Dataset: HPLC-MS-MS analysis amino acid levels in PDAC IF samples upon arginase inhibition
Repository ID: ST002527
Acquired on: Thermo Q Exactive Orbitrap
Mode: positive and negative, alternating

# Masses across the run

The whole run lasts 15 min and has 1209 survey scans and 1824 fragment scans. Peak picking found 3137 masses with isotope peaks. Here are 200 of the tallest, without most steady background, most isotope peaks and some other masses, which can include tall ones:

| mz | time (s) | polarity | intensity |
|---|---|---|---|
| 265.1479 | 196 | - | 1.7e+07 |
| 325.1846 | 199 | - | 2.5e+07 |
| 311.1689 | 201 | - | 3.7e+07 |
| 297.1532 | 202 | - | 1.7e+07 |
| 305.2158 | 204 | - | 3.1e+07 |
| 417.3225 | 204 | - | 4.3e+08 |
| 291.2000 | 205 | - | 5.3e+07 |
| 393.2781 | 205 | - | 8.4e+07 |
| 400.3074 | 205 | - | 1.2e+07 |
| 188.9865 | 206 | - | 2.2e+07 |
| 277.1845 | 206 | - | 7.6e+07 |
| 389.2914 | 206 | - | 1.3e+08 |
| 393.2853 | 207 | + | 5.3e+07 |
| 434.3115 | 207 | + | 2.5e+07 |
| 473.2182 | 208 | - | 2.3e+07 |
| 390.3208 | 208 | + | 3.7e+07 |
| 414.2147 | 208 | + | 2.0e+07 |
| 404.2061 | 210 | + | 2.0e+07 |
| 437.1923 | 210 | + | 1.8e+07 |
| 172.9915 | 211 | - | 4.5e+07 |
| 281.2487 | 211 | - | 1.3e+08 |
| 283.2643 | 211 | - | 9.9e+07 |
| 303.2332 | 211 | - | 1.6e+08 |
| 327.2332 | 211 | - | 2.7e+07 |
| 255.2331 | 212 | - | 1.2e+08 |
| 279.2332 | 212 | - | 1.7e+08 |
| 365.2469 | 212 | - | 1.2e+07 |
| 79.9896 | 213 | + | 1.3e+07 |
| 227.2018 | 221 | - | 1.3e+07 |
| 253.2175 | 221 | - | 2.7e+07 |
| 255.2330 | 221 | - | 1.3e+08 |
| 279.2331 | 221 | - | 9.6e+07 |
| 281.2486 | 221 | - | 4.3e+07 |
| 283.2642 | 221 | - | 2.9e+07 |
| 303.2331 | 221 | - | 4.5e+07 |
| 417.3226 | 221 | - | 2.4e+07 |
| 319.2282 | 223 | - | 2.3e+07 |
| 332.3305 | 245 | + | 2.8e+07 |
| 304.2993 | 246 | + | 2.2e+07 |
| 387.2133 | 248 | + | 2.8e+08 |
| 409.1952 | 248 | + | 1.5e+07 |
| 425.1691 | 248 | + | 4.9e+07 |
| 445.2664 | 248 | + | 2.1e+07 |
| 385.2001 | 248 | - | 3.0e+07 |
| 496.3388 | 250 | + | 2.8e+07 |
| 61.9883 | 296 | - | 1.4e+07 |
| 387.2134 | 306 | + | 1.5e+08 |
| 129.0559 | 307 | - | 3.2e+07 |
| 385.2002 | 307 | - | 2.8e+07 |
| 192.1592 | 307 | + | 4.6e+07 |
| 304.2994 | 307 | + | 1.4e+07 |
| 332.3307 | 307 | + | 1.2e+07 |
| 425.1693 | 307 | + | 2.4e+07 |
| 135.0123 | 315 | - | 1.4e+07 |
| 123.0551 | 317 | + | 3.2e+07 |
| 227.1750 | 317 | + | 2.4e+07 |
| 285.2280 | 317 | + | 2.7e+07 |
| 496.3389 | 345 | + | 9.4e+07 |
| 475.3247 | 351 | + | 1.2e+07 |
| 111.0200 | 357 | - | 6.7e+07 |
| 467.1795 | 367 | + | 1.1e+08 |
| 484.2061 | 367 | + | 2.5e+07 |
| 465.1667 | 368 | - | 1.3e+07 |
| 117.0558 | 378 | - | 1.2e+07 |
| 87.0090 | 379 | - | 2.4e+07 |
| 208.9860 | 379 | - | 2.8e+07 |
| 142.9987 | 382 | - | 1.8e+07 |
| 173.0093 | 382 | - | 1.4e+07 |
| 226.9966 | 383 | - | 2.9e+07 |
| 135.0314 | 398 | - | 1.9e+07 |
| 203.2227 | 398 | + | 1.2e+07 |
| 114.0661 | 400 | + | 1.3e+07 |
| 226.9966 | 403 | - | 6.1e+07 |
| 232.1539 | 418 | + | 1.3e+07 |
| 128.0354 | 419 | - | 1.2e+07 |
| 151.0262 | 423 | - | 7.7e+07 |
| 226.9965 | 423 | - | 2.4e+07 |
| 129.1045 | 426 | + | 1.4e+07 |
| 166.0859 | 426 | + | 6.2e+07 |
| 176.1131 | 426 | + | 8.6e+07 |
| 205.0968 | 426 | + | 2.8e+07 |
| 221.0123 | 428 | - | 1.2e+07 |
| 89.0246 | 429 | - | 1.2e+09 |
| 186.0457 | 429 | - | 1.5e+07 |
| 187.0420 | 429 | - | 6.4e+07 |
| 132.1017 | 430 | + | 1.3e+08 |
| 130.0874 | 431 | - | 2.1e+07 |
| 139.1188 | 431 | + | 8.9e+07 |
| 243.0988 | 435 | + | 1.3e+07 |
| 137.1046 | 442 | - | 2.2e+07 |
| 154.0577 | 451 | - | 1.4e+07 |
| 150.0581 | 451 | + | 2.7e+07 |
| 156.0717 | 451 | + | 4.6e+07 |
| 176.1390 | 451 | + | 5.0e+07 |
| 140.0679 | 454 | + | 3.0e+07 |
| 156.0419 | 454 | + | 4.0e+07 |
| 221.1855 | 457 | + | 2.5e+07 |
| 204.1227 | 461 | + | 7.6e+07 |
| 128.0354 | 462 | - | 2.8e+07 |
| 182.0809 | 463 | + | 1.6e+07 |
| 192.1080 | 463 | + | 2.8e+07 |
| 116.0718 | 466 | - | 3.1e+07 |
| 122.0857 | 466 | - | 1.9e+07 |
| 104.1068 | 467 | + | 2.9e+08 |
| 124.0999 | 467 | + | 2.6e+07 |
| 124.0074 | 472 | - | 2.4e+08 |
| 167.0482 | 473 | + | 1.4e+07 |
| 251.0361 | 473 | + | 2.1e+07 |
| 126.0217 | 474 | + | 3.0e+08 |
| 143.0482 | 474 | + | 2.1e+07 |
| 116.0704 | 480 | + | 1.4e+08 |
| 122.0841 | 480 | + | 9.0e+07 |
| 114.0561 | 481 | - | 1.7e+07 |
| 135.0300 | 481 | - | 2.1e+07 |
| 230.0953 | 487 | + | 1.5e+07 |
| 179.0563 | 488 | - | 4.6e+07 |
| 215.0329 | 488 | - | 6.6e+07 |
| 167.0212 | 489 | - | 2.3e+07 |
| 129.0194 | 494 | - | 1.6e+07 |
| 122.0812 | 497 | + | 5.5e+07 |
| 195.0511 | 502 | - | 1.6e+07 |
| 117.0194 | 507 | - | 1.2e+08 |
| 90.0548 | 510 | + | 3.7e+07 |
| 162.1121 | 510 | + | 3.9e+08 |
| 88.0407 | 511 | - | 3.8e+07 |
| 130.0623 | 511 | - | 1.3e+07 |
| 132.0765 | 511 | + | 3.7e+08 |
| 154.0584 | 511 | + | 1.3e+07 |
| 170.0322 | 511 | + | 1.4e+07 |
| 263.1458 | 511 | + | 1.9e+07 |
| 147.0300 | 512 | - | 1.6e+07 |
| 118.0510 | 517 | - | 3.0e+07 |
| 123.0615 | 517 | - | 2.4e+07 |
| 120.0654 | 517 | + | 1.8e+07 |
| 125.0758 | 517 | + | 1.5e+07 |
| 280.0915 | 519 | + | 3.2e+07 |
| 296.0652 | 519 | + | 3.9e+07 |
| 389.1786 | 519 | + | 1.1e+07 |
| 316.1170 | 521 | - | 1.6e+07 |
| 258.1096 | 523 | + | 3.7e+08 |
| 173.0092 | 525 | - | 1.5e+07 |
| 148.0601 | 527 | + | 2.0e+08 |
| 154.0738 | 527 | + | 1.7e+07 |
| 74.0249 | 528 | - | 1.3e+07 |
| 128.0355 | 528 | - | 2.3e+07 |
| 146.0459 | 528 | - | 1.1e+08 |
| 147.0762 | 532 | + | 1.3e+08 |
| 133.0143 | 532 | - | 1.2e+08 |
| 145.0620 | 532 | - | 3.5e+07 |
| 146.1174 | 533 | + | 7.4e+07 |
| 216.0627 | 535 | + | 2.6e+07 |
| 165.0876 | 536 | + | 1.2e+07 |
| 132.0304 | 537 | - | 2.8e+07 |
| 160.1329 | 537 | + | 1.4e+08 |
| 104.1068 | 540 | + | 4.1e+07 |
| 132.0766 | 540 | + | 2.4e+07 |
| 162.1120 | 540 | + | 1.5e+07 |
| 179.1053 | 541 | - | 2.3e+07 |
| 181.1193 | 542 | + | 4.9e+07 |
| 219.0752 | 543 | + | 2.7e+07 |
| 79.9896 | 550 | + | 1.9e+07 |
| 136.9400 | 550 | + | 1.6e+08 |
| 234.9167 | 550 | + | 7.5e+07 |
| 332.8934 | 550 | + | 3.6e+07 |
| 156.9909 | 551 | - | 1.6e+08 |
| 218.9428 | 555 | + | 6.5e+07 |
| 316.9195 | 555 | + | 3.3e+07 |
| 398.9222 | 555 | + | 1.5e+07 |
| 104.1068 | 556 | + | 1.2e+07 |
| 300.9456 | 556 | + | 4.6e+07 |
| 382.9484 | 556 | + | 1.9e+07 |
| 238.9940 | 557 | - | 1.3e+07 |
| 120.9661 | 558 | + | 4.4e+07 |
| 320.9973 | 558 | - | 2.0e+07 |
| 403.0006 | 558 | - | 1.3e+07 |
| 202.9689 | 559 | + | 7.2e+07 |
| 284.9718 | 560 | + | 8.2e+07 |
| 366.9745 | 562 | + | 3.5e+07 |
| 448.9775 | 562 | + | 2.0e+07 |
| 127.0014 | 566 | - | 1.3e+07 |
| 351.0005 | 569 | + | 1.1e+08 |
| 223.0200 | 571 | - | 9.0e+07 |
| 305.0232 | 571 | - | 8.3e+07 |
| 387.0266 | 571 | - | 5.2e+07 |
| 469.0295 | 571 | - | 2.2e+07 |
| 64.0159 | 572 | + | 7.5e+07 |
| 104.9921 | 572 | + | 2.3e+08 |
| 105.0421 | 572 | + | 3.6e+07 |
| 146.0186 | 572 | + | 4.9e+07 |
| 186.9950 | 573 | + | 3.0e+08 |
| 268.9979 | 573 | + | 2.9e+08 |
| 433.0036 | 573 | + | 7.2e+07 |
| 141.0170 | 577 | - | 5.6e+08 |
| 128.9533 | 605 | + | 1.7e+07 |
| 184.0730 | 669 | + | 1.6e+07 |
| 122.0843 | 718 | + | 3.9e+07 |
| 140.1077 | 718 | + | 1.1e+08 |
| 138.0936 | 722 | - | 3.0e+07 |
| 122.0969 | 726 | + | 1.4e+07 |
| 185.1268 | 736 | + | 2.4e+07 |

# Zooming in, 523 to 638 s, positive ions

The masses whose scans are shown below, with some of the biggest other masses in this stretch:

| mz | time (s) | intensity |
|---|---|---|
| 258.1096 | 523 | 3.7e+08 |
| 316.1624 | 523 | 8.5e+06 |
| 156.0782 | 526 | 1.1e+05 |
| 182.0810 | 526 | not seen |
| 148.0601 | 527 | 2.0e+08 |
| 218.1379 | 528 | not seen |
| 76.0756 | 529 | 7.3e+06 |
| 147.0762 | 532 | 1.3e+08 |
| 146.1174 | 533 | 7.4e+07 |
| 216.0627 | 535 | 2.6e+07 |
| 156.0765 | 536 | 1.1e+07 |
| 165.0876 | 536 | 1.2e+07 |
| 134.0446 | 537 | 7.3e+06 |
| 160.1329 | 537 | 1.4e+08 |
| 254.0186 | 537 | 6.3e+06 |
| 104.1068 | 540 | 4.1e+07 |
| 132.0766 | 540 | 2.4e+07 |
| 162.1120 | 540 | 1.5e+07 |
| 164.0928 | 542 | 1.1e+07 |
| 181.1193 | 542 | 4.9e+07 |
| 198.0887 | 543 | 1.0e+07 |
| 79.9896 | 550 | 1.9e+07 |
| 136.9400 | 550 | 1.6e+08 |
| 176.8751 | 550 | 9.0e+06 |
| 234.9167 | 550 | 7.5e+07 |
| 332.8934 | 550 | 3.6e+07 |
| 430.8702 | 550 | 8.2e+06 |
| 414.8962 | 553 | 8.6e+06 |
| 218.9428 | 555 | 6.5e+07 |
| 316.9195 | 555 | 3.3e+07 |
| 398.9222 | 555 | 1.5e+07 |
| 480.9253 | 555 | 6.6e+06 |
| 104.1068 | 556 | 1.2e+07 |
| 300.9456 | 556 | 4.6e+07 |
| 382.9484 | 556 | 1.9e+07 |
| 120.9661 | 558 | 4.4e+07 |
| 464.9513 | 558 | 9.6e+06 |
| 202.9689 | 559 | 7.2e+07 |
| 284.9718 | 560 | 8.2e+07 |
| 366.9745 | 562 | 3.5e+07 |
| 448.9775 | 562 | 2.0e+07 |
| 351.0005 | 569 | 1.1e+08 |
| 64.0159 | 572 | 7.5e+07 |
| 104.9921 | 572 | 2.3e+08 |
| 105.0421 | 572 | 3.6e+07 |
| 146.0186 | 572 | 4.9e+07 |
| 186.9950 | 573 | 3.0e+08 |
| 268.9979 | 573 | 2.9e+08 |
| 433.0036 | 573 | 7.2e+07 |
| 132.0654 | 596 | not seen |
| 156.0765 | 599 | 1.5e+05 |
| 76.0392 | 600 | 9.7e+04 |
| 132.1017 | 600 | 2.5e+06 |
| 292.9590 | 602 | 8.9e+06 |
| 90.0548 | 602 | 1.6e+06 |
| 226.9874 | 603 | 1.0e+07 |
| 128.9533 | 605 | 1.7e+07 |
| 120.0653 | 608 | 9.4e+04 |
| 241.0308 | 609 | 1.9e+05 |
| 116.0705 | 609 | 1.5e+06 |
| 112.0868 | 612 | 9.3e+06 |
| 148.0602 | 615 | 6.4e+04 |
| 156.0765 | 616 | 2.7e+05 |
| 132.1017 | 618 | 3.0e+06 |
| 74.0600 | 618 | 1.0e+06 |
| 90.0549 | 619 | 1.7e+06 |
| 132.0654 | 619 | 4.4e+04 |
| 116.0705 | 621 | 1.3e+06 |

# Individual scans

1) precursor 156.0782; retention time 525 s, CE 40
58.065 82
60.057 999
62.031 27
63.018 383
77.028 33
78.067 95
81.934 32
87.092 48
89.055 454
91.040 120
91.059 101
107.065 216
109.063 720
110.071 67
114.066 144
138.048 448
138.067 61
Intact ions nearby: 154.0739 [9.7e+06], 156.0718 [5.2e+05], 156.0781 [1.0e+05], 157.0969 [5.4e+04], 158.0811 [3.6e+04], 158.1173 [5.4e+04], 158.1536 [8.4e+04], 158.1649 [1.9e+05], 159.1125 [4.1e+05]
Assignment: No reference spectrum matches. Formula: undetermined. Low-mass fragments fit 114.066 C4H8N3O+, 110.071 C5H8N3+, 58.065 C3H8N+. The spectrum may be mixed.

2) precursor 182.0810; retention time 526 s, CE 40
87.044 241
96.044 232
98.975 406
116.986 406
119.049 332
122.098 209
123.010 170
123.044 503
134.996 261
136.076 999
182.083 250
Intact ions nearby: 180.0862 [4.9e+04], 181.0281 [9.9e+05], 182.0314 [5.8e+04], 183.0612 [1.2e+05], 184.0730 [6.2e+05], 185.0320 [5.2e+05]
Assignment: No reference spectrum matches. Formula: undetermined. Mass differences fit CH2O2 to 136.076. Low-mass fragments fit 136.076 C8H10NO+, 123.044 C7H7O2+, 96.044 C5H6NO+, 87.044 C4H7O2+.

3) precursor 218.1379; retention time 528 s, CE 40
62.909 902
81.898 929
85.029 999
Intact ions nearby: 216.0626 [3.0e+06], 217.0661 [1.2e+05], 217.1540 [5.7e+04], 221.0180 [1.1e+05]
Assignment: Tentative composition C10H20NO4+. Much of the strong signal is not assigned to this ion.

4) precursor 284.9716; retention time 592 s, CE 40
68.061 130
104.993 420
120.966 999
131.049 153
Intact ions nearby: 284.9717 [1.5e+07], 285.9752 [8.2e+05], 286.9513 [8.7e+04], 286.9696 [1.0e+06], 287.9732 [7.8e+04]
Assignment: Likely salt cluster ion: C4H9O8PNa3+. This scan alone may not settle the call. Confidence 0.94.

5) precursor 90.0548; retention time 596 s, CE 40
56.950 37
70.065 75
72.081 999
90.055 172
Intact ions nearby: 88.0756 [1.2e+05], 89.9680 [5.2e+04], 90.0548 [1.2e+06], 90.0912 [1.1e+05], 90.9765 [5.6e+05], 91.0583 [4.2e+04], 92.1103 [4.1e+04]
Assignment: The ion is C3H8NO2+. Much of the strong signal is not assigned to this ion.

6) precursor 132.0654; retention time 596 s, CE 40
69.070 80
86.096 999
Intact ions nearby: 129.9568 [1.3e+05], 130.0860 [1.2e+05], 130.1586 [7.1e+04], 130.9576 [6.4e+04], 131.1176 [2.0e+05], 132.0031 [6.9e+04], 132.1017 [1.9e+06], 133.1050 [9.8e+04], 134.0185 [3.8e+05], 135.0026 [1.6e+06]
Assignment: The ion is C5H10NO3+. This scan alone may not settle the call. Much of the strong signal is not assigned to this ion.

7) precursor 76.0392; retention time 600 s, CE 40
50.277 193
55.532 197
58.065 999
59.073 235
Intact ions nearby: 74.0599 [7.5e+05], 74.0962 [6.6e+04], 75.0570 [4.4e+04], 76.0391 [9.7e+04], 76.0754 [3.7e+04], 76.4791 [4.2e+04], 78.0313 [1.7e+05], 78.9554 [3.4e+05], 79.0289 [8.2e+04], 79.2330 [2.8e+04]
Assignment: The ion is C2H6NO2+. Much of the strong signal is not assigned to this ion.

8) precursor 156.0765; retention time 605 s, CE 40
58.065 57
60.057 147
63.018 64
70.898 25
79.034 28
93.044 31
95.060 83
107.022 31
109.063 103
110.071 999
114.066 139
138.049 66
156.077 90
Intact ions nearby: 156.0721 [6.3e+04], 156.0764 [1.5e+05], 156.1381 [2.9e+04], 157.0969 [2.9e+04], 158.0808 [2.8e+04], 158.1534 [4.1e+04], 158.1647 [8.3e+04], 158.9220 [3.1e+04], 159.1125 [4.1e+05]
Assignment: [M+H]+ of C6H9N3O2, probably histidine, NC(Cc1c[nH]cn1)C(=O)O. Confidence 0.82. Class: Carboxylic acids and derivatives.
Peak formulas, by exact mass:
- m/z 58.065 C3H8N+
- m/z 95.060 C5H7N2+
- m/z 109.063 C5H7N3+•
- m/z 110.071 C5H8N3+ histidine immonium
- m/z 114.066 C4H8N3O+
- m/z 156.077 C6H10N3O2+ (precursor)
Chance of each structure for C6H9N3O2 [M+H]+:
- histidine, NC(Cc1c[nH]cn1)C(=O)O, p=82%
- something else, p=18%

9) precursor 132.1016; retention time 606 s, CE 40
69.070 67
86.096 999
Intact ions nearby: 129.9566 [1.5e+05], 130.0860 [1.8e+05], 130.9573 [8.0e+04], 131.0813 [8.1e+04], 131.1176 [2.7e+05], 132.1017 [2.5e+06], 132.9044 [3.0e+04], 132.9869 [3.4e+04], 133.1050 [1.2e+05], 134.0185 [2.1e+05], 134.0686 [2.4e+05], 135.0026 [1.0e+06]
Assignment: Tentatively Isoleucine, CCC(C)C(N)C(=O)O or a related isomer (C6H13NO2, [M+H]+). Confidence 0.53. Class: Carboxylic acids and derivatives.
Peak formulas, by exact mass:
- m/z 69.070 C5H9+
- m/z 86.096 C5H12N+
Chance of each structure for C6H13NO2 [M+H]+:
- Isoleucine, CCC(C)C(N)C(=O)O, p=26%
- Leucine, CC(C)CC(N)C(=O)O, p=9%
- Norleucine, CCCCC(N)C(=O)O, p=3%
- something else, p=62%

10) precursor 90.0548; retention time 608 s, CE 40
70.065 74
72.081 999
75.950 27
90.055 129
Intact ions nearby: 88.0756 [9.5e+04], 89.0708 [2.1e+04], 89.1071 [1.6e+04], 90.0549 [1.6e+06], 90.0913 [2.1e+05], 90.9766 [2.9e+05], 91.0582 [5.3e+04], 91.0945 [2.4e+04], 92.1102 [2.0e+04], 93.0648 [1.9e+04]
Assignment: The ion is C3H8NO2+. Much of the strong signal is not assigned to this ion.

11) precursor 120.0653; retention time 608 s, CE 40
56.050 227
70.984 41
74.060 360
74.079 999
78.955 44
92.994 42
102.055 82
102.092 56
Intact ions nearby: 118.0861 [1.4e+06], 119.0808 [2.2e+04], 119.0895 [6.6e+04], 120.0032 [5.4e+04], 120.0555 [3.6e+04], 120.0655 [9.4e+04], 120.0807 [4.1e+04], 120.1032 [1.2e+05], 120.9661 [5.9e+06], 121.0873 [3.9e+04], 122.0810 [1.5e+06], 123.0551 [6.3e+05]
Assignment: The ion is C4H10NO3+. The spectrum may be mixed.

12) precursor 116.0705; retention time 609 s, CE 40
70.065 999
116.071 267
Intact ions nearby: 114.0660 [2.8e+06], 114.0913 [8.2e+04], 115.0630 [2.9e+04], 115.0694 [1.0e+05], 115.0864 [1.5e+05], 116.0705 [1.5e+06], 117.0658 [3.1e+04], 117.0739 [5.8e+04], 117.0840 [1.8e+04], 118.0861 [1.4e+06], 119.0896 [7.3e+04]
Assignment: Likely Proline, O=C(O)C1CCCN1 or a close isomer (C5H9NO2, [M+H]+). Confidence 0.84. Class: Carboxylic acids and derivatives.
Peak formulas, by exact mass:
- m/z 70.065 C4H8N+
- m/z 116.071 C5H10NO2+ (precursor)
Chance of each structure for C5H9NO2 [M+H]+:
- Proline, O=C(O)C1CCCN1, p=49%
- something else, p=51%

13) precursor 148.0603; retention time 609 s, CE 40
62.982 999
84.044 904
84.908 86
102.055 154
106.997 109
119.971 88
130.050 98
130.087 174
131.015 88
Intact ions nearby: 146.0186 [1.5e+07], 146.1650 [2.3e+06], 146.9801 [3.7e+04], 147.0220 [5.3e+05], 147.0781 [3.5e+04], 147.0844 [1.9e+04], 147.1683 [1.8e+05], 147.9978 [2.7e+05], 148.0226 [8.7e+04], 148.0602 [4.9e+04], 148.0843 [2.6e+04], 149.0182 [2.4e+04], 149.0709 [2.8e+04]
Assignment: The ion is C5H10NO4+. Much of the strong signal is not assigned to this ion. The spectrum may be mixed.

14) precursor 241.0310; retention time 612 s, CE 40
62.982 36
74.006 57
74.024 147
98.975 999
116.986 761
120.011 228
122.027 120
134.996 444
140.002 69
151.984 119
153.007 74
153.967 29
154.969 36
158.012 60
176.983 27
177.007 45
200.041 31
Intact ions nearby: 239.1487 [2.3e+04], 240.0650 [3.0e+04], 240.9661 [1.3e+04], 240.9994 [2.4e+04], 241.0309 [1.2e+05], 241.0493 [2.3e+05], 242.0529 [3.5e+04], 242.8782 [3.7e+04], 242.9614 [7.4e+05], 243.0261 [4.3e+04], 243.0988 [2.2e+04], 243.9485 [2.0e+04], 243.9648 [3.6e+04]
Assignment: C6H12N2O4S2, seen as [M+H]+; assigned to Cystine, NC(CSSCC(N)C(=O)O)C(=O)O. Confidence 0.90. Class: Carboxylic acids and derivatives. This scan alone may not settle the call. The spectrum may be mixed.
Peak formulas, by exact mass:
- m/z 74.006 C2H4NS+
- m/z 74.024 C2H4NO2+
- m/z 98.975 H3O4S+
- m/z 120.011 C3H6NO2S+
- m/z 122.027 C3H8NO2S+
- m/z 140.002 C2H6NO4S+
- m/z 151.984 C3H6NO2S2+
Chance of each structure for C6H12N2O4S2 [M+H]+:
- Cystine, NC(CSSCC(N)C(=O)O)C(=O)O, p=90%
- something else, p=10%

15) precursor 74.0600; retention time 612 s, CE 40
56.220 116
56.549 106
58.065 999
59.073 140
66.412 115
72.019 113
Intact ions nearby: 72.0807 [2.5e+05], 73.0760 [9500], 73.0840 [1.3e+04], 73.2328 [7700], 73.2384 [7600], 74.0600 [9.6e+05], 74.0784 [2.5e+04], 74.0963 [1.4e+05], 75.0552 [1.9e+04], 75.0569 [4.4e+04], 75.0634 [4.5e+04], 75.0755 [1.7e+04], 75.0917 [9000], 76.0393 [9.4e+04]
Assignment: The ion is C3H8NO+.

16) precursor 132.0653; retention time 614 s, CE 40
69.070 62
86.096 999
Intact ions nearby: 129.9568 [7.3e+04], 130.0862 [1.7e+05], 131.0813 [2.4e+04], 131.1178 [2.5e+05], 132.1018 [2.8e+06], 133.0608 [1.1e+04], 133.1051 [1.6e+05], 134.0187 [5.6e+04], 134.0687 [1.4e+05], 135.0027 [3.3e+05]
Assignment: The ion is C5H10NO3+. This scan alone may not settle the call. Much of the strong signal is not assigned to this ion. The spectrum may be mixed.

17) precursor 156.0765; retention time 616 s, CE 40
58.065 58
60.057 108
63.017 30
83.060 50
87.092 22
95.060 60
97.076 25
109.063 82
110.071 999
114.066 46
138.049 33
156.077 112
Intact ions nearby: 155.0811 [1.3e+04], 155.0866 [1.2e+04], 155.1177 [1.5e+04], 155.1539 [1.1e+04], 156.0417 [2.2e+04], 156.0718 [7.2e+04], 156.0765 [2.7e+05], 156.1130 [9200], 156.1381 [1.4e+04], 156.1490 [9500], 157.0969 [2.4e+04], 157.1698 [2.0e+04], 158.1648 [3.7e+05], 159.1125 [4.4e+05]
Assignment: [M+H]+ of C6H9N3O2, probably histidine, NC(Cc1c[nH]cn1)C(=O)O. Confidence 0.87. Class: Carboxylic acids and derivatives.
Peak formulas, by exact mass:
- m/z 58.065 C3H8N+
- m/z 83.060 C4H7N2+ (piece *Cc1c[nH]cn1)
- m/z 95.060 C5H7N2+
- m/z 110.071 C5H8N3+ histidine immonium
- m/z 114.066 C4H8N3O+
- m/z 156.077 C6H10N3O2+ (precursor)
Chance of each structure for C6H9N3O2 [M+H]+:
- histidine, NC(Cc1c[nH]cn1)C(=O)O, p=87%
- something else, p=13%

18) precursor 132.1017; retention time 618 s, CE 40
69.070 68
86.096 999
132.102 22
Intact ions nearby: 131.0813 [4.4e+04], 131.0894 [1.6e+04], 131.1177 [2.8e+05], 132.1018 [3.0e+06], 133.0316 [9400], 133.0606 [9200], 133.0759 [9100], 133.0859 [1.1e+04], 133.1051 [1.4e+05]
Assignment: Tentatively Isoleucine, CCC(C)C(N)C(=O)O or a related isomer (C6H13NO2, [M+H]+). Confidence 0.53. Class: Carboxylic acids and derivatives.
Peak formulas, by exact mass:
- m/z 69.070 C5H9+
- m/z 86.096 C5H12N+
- m/z 132.102 C6H14NO2+ (precursor)
Chance of each structure for C6H13NO2 [M+H]+:
- Isoleucine, CCC(C)C(N)C(=O)O, p=26%
- Leucine, CC(C)CC(N)C(=O)O, p=9%
- Norleucine, CCCCC(N)C(=O)O, p=3%
- something else, p=62%

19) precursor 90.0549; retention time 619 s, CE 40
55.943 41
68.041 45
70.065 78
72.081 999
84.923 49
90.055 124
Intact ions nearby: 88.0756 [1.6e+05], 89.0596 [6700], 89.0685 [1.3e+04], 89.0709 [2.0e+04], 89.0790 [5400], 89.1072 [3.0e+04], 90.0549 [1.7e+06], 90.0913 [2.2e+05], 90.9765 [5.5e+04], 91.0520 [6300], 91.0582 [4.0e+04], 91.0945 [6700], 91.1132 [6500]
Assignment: Tentative composition C3H8NO2+. Much of the strong signal is not assigned to this ion.

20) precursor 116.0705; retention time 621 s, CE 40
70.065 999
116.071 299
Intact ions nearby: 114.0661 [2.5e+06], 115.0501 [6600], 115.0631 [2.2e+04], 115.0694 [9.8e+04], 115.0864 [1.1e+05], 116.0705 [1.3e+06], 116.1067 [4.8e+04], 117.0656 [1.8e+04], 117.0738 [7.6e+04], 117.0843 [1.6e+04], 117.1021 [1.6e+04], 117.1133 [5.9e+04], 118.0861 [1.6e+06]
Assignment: C5H9NO2, seen as [M+H]+; assigned to Proline, O=C(O)C1CCCN1. Confidence 0.90. Class: Carboxylic acids and derivatives. This scan alone may not settle the call.
Peak formulas, by exact mass:
- m/z 70.065 C4H8N+ pyrrolinium (proline/pyrrolidine immonium)
- m/z 116.071 C5H10NO2+ (precursor)
Chance of each structure for C5H9NO2 [M+H]+:
- Proline, O=C(O)C1CCCN1, p=90%
- something else, p=10%

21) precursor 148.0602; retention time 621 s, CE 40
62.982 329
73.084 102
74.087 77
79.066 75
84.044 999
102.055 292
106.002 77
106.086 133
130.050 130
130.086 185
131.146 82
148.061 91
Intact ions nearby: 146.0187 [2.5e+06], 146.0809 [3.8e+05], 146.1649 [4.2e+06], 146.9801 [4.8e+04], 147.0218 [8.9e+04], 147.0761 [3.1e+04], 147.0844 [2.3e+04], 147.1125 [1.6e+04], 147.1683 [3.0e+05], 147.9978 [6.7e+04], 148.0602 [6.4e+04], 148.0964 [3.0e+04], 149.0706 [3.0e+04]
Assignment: [M+H]+ of C5H9NO4, probably glutamic acid, NC(CCC(=O)O)C(=O)O. Confidence 0.83. Class: Carboxylic acids and derivatives. The spectrum may be mixed.
Peak formulas, by exact mass:
- m/z 84.044 C4H6NO+
- m/z 102.055 C4H8NO2+
- m/z 130.050 C5H8NO3+
- m/z 148.061 C5H10NO4+ (precursor)
Chance of each structure for C5H9NO4 [M+H]+:
- glutamic acid, NC(CCC(=O)O)C(=O)O, p=83%
- something else, p=17%

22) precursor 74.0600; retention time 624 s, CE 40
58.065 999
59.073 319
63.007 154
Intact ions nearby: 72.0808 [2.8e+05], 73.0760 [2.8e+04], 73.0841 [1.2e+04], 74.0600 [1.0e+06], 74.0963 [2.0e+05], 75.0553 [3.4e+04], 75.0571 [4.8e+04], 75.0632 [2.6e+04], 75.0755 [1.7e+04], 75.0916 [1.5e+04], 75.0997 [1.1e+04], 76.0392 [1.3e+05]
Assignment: Tentative composition C3H8NO+.

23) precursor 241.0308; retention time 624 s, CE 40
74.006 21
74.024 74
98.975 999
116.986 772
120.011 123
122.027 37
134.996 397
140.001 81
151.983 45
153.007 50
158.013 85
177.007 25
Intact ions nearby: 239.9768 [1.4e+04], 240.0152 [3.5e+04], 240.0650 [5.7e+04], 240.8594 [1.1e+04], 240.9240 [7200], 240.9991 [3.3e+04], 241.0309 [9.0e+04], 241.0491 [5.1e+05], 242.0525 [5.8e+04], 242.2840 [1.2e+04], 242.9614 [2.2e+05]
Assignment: The ion is C6H13N2O4S2+. This scan alone may not settle the call. Much of the strong signal is not assigned to this ion. The spectrum may be mixed.

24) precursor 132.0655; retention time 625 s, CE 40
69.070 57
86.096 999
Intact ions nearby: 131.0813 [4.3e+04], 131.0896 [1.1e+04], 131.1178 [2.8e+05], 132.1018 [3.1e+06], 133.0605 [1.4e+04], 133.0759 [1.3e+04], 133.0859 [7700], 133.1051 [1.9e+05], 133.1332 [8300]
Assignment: The ion is C5H10NO3+. This scan alone may not settle the call. Much of the strong signal is not assigned to this ion. The spectrum may be mixed.

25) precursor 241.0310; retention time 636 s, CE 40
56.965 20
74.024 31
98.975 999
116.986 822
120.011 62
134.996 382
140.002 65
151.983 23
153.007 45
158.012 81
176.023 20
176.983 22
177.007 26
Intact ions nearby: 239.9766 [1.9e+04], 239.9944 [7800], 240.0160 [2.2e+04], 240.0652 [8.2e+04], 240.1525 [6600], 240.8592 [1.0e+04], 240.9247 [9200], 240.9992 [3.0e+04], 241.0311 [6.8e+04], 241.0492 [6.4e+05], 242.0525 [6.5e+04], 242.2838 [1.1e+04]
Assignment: The ion is C6H13N2O4S2+. This scan alone may not settle the call. Much of the strong signal is not assigned to this ion. The spectrum may be mixed.

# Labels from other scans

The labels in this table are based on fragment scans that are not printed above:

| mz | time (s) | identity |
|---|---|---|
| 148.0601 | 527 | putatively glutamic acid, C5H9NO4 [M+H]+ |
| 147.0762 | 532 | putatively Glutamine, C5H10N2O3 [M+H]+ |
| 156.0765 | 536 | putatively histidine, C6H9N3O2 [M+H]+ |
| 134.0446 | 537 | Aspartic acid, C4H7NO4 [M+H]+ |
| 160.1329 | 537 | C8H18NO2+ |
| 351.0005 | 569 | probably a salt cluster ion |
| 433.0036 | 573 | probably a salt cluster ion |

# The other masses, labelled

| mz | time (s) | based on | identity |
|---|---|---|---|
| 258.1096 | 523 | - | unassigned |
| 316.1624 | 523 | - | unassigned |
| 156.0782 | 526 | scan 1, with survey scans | probably an isotope peak of 154.0738 |
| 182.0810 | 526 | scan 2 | unassigned |
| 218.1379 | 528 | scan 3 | tentatively C10H20NO4+ (the spectrum may be mixed) (not in the survey scan, so doubtful) |
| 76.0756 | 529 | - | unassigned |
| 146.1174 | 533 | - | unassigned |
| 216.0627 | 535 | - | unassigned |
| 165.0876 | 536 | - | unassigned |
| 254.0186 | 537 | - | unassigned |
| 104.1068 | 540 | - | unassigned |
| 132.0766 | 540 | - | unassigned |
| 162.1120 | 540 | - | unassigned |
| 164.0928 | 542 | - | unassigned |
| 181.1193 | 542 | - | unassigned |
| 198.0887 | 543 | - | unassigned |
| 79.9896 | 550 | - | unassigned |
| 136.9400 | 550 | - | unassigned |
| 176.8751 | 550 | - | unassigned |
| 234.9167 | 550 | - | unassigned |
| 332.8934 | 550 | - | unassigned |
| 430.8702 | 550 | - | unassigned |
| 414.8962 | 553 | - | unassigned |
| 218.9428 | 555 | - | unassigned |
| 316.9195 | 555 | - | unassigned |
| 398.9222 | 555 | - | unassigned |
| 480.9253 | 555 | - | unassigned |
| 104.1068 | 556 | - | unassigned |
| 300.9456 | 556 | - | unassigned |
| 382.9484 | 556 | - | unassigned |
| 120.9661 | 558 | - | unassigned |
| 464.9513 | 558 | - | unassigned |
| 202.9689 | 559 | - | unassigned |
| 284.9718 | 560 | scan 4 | probably a salt cluster ion |
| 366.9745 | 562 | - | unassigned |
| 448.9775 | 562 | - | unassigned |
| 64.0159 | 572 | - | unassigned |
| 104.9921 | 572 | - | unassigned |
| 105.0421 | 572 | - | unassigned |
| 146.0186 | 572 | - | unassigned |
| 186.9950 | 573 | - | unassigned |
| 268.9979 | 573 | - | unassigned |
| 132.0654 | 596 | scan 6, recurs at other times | probably C5H10NO3+ (the spectrum may be mixed) (not in the survey scan, so doubtful) (perhaps background, or a peak's tail) |
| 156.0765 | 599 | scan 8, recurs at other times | likely histidine, C6H9N3O2 [M+H]+ (perhaps background, or a peak's tail) |
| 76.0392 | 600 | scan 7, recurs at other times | probably C2H6NO2+ (the spectrum may be mixed) (perhaps background, or a peak's tail) |
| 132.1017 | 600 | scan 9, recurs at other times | tentatively Isoleucine or an isomer, C6H13NO2 [M+H]+ (perhaps background, or a peak's tail) |
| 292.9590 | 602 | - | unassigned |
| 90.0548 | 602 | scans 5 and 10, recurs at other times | probably C3H8NO2+ (the spectrum may be mixed) (perhaps background, or a peak's tail) |
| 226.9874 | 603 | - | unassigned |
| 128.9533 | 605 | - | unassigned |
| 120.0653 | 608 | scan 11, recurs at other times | probably C4H10NO3+ (the spectrum may be mixed) (perhaps background, or a peak's tail) |
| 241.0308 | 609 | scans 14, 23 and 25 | likely Cystine, C6H12N2O4S2 [M+H]+ (the spectrum may be mixed) |
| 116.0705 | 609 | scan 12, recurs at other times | likely Proline or an isomer, C5H9NO2 [M+H]+ (perhaps background, or a peak's tail) |
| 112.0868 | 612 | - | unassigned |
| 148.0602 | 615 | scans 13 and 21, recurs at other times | likely glutamic acid, C5H9NO4 [M+H]+ (the spectrum may be mixed) (perhaps background, or a peak's tail) |
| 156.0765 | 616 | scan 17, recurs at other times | likely histidine, C6H9N3O2 [M+H]+ (perhaps background, or a peak's tail) |
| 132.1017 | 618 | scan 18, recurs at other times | tentatively Isoleucine or an isomer, C6H13NO2 [M+H]+ (perhaps background, or a peak's tail) |
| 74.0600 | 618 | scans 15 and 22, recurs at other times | probably C3H8NO+ (perhaps background, or a peak's tail) |
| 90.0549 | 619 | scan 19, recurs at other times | tentatively C3H8NO2+ (the spectrum may be mixed) (perhaps background, or a peak's tail) |
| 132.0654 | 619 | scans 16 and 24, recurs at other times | probably C5H10NO3+ (the spectrum may be mixed) (perhaps background, or a peak's tail) |
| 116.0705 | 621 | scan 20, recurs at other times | likely Proline, C5H9NO2 [M+H]+ (perhaps background, or a peak's tail) |